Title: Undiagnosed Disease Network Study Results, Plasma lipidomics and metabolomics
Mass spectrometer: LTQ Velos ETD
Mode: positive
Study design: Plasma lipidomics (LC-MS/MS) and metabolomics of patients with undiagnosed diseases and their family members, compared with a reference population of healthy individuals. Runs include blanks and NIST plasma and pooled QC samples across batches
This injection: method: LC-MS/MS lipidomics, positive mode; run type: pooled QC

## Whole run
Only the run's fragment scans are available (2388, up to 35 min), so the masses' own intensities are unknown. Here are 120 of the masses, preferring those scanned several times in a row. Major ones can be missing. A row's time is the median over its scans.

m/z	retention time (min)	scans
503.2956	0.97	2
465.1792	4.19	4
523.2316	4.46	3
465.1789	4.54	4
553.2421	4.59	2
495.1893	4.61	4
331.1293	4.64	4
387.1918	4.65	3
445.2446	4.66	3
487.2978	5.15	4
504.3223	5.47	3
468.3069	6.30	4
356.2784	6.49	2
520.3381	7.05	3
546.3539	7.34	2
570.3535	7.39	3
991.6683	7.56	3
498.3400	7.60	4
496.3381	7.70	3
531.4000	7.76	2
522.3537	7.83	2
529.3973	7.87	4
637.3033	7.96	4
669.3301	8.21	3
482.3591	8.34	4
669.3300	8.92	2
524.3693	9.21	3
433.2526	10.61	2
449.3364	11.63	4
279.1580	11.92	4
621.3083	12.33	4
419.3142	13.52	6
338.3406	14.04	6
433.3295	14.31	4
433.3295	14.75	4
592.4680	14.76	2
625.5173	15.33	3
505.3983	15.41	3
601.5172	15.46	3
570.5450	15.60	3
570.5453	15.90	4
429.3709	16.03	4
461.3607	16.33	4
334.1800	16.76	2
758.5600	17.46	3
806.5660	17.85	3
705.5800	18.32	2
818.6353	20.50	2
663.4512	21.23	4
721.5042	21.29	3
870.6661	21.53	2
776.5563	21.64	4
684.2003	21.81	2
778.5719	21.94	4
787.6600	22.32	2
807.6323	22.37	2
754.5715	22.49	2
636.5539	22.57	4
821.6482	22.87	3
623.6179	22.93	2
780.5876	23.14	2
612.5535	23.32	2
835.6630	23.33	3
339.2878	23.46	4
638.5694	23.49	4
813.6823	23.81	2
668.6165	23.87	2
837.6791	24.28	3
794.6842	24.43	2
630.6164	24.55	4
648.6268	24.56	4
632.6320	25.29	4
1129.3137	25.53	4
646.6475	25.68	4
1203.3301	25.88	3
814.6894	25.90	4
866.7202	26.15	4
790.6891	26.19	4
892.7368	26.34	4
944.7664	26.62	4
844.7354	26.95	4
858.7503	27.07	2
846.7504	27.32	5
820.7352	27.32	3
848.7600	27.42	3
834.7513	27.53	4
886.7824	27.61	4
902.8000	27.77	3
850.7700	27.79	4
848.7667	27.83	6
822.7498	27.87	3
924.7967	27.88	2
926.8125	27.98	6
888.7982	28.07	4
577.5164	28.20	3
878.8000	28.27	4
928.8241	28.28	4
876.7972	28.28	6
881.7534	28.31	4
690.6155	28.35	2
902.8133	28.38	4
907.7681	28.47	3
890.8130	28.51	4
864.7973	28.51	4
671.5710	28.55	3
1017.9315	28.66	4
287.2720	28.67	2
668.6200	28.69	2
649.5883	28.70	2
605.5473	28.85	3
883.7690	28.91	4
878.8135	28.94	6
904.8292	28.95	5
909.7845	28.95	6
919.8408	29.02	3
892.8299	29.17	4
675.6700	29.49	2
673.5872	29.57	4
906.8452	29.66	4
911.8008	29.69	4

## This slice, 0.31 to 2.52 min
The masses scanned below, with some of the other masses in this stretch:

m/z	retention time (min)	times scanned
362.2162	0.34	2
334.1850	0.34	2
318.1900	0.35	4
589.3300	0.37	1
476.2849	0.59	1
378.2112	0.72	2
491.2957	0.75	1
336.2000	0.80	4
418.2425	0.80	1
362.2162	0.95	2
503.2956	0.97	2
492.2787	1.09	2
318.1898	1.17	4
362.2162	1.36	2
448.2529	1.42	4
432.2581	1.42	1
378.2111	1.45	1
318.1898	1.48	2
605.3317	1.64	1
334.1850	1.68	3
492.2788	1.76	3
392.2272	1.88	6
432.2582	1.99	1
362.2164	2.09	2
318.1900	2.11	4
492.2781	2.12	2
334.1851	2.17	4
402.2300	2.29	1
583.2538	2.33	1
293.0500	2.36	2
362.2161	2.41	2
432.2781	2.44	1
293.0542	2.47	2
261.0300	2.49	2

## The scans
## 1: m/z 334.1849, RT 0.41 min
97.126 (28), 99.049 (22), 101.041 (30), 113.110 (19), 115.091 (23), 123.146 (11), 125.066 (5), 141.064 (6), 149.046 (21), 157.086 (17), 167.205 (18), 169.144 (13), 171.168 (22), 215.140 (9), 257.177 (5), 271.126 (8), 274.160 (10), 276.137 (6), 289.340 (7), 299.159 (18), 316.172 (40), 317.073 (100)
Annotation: Low-mass fragments fit 169.144 C8H17N4+, 157.086 C8H13O3+.

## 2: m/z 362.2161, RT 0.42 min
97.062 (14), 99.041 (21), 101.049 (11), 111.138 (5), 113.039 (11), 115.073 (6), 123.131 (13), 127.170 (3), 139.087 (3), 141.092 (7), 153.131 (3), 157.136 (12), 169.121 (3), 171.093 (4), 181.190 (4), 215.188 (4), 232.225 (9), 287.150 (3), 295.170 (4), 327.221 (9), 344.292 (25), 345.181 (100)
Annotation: Composition C17H32NO7+; not identified further. This scan alone may not settle the call.

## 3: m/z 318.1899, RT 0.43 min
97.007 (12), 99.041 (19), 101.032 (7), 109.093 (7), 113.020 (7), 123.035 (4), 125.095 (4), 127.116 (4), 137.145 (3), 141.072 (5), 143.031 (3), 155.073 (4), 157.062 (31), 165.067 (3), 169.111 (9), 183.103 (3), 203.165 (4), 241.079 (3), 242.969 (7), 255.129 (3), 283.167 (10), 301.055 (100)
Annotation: Composition C15H28NO6+; not identified further. This scan alone may not settle the call. Much of the strong signal is not assigned to this ion.

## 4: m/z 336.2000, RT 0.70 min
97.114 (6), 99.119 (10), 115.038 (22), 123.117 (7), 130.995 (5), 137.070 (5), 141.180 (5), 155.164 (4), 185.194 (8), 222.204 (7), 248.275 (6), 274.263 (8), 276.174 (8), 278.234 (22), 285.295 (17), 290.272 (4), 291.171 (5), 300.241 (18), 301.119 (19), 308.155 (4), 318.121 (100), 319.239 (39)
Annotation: Low-mass fragments fit 123.117 C9H15+, 115.038 C5H7O3+.

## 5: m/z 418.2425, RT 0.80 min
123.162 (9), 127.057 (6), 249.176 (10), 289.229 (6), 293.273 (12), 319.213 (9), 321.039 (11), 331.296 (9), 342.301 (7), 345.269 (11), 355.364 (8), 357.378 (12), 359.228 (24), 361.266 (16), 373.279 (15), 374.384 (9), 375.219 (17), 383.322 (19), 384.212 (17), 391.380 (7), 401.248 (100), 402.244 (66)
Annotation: Tentative composition C20H36NO8+. This scan alone may not settle the call. Much of the strong signal is not assigned to this ion.

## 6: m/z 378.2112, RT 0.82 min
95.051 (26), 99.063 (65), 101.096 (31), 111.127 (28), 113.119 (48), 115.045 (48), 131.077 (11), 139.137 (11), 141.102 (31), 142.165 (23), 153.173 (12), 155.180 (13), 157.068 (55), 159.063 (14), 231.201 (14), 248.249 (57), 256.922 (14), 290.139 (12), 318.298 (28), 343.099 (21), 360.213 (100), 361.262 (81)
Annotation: Tentative composition C17H32NO8+. This scan alone may not settle the call. Much of the strong signal is not assigned to this ion.

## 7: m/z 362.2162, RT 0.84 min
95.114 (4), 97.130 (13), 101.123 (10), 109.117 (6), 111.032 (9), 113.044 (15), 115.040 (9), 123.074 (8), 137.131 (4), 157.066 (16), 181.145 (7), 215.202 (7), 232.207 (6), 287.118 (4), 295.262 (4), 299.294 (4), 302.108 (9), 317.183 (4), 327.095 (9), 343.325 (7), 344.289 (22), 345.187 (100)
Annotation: Composition C17H32NO7+; not identified further. This scan alone may not settle the call.

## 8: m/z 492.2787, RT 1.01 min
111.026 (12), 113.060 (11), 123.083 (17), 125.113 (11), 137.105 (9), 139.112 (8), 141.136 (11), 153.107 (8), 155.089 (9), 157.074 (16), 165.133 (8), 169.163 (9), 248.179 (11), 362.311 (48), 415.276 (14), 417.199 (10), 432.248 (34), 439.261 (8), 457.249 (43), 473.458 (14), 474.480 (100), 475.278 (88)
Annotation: Composition C23H42NO10+; not identified further. This scan alone may not settle the call.

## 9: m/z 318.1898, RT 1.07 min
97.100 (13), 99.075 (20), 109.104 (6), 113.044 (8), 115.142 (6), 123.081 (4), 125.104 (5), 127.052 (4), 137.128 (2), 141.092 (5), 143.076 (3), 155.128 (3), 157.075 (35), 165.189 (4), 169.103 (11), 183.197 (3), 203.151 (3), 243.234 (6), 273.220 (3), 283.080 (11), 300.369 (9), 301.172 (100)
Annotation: Composition C15H28NO6+; not identified further. This scan alone may not settle the call. Much of the strong signal is not assigned to this ion.

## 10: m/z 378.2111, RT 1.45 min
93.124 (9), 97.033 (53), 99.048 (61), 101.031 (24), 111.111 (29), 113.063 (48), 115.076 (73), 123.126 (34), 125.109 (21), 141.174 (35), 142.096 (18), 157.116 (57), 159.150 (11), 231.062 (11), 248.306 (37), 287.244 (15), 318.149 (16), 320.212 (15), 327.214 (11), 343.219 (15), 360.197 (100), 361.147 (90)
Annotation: Tentative composition C17H32NO8+. This scan alone may not settle the call. Much of the strong signal is not assigned to this ion.

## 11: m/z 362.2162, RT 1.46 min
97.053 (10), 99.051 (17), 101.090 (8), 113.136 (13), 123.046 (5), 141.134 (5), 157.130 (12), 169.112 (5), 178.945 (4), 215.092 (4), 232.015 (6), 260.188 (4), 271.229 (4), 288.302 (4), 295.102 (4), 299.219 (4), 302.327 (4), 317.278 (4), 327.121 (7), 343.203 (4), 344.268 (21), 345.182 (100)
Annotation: Composition C17H32NO7+; not identified further. This scan alone may not settle the call. Much of the strong signal is not assigned to this ion.

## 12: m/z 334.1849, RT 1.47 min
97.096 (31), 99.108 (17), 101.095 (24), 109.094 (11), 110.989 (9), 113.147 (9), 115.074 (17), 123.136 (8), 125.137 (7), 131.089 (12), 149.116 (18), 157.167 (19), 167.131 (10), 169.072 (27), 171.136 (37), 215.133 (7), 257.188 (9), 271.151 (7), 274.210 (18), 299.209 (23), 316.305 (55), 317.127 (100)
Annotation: Low-mass fragments fit 169.072 C6H9N4O2+, 149.116 C7H17O3+.

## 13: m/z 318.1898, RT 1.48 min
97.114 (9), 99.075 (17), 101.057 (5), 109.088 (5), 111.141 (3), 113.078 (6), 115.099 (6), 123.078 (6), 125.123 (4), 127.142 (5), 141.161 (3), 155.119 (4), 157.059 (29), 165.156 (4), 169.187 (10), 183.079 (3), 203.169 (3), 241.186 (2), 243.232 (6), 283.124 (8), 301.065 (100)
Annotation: Composition C15H28NO6+; not identified further. This scan alone may not settle the call. Much of the strong signal is not assigned to this ion.

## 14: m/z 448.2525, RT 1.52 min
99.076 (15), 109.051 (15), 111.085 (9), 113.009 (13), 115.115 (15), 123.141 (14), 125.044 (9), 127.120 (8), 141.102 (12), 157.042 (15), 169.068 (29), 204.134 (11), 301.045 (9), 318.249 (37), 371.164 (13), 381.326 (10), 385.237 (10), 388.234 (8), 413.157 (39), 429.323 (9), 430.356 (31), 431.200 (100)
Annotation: Low-mass fragments fit 141.102 C7H13N2O+.

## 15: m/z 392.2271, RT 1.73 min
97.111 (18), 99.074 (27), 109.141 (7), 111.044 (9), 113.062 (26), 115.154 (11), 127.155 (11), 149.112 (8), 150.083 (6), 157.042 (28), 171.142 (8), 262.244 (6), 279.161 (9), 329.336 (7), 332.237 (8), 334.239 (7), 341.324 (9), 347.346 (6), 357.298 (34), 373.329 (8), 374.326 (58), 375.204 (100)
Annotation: Tentative composition C19H30N5O4+. This scan alone may not settle the call.

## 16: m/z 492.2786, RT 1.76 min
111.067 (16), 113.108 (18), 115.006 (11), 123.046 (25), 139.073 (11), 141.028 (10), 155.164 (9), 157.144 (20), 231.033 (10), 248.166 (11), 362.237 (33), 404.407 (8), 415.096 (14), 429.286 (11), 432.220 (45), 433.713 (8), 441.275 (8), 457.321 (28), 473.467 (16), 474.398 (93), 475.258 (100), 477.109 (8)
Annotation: Composition C23H42NO10+; not identified further. This scan alone may not settle the call.

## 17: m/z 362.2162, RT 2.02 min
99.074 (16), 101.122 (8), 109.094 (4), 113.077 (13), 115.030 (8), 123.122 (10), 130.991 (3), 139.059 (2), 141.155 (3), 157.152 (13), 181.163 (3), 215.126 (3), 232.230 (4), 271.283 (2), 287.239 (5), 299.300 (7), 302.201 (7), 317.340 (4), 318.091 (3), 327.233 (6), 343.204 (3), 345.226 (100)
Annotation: Composition C17H32NO7+; not identified further. This scan alone may not settle the call. Much of the strong signal is not assigned to this ion.

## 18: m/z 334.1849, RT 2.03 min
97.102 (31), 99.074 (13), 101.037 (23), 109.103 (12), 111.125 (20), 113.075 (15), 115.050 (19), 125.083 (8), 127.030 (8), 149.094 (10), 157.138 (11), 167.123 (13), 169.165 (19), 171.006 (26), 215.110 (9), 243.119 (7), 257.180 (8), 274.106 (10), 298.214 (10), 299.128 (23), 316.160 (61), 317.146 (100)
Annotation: Composition C15H28NO7+; not identified further. This scan alone may not settle the call.

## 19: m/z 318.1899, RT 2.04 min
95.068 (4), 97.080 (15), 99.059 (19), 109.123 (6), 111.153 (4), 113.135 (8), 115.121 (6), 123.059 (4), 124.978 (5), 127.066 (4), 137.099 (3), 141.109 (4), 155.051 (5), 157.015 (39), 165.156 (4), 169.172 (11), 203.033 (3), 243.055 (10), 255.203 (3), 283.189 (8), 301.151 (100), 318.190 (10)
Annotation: Composition C15H28NO6+; not identified further. This scan alone may not settle the call.

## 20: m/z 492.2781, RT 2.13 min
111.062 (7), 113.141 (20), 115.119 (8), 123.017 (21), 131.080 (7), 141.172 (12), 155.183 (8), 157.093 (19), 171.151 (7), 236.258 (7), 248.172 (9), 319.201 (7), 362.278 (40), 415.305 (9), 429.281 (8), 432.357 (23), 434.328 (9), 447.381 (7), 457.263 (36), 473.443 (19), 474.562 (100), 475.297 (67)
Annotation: Composition C23H42NO10+; not identified further. This scan alone may not settle the call.

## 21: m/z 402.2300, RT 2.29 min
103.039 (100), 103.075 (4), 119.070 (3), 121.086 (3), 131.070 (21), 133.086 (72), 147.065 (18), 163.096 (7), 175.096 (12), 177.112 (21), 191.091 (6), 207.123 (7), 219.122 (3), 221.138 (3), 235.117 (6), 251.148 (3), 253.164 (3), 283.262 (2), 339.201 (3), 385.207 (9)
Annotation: Ranked ion formulas (unconfirmed): C20H36NO5S+ 0.55. If C20H36NO5S+: assigned ions: 207.123 C9H19O5+, 191.091 C8H15O5+, 175.096 C8H15O4+, 163.096 C7H15O4+, 147.065 C6H11O4+, 131.070 C6H11O3+, 103.075 C5H11O2+, 103.039 C4H7O3+.

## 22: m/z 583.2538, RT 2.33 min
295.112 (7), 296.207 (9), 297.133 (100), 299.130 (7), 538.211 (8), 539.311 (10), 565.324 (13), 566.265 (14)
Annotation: Tentative composition C33H35N4O6+. (p = 0.61).
Fragment ions:
  m/z 295.112 C22H15O+
Candidates for C33H34N4O6 [M+H]+, with the chance of each:
  C=Cc1c(C=C2NC(=O)C(CCC(=O)O)=C2C)[nH]c(C=c2[nH]c(=CC3=NC(=O)C(CCC(=O)O)=C3C)c(C)c2C=C)c1C: 0.05
  C=CC1=C(C=c2[nH]c(=CC3=NC(=CC4=NC(=O)C(C)=C4CCC(=O)O)C(CCC(=O)O)=C3C)c(C=C)c2C)NC(=O)C1C: 0.04
  C=CC1=C(C)C(C=c2[nH]c(=Cc3[nH]c(C=C4NC(=O)C(C)=C4CCC(=O)O)c(CCC(=O)O)c3C)c(C)c2C=C)=NC1=O: 0.04
  other: 0.87

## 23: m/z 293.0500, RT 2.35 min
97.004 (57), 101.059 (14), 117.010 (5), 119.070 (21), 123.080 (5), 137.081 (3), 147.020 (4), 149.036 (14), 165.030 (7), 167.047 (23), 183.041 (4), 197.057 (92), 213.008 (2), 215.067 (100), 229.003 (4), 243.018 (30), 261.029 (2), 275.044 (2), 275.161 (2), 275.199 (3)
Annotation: Low-mass fragments fit 119.070 C5H11O3+, 101.059 C5H9O2+.

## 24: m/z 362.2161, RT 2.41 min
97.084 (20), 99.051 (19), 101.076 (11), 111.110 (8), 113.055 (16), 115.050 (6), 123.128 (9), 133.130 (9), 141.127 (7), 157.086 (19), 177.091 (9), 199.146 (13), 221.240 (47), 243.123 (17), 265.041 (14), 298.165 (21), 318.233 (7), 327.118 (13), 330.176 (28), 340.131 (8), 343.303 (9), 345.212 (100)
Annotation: Composition C17H32NO7+; not identified further. This scan alone may not settle the call.

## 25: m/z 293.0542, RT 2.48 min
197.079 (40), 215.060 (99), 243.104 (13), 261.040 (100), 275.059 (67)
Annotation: Reads as inorganic or metal-containing ion. This scan alone may not settle the call. (p = 0.78)

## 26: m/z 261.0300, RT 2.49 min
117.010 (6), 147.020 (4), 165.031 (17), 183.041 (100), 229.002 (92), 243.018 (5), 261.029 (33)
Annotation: Reads as metal adduct ion. (p = 0.72)

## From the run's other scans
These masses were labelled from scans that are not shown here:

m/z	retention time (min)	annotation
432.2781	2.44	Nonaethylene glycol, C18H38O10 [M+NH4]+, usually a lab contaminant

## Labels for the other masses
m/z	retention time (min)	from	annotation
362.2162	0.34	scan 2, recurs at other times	probably C17H32NO7+ (perhaps background, or a peak's tail)
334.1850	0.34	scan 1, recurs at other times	unassigned (perhaps background, or a peak's tail)
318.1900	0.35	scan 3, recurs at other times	probably C15H28NO6+ (the spectrum may be mixed) (perhaps background, or a peak's tail)
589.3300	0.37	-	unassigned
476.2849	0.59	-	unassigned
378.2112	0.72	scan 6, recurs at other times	tentatively C17H32NO8+ (the spectrum may be mixed) (perhaps background, or a peak's tail)
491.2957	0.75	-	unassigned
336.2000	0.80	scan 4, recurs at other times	unassigned (perhaps background, or a peak's tail)
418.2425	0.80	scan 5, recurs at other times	tentatively C20H36NO8+ (the spectrum may be mixed) (perhaps background, or a peak's tail)
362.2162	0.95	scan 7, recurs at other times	probably C17H32NO7+ (perhaps background, or a peak's tail)
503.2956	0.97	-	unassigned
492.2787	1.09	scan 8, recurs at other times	probably C23H42NO10+ (perhaps background, or a peak's tail)
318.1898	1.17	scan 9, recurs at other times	probably C15H28NO6+ (the spectrum may be mixed) (perhaps background, or a peak's tail)
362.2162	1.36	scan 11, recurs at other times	probably C17H32NO7+ (the spectrum may be mixed) (perhaps background, or a peak's tail)
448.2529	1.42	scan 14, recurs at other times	unassigned (perhaps background, or a peak's tail)
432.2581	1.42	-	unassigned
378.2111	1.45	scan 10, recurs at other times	tentatively C17H32NO8+ (the spectrum may be mixed) (perhaps background, or a peak's tail)
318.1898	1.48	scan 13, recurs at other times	probably C15H28NO6+ (the spectrum may be mixed) (perhaps background, or a peak's tail)
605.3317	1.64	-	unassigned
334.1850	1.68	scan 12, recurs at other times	unassigned (perhaps background, or a peak's tail)
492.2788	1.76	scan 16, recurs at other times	probably C23H42NO10+ (perhaps background, or a peak's tail)
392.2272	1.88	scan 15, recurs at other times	tentatively C19H30N5O4+ (perhaps background, or a peak's tail)
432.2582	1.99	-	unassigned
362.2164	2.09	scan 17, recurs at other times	probably C17H32NO7+ (the spectrum may be mixed) (perhaps background, or a peak's tail)
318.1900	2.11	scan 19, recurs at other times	probably C15H28NO6+ (perhaps background, or a peak's tail)
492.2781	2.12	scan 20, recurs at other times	probably C23H42NO10+ (perhaps background, or a peak's tail)
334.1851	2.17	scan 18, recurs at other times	probably C15H28NO7+ (perhaps background, or a peak's tail)
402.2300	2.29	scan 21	unassigned
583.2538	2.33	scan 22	tentatively C33H35N4O6+
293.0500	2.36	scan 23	unassigned
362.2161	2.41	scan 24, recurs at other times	probably C17H32NO7+ (perhaps background, or a peak's tail)
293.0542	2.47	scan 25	probably an inorganic or metal-containing ion
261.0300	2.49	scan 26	probably a metal adduct ion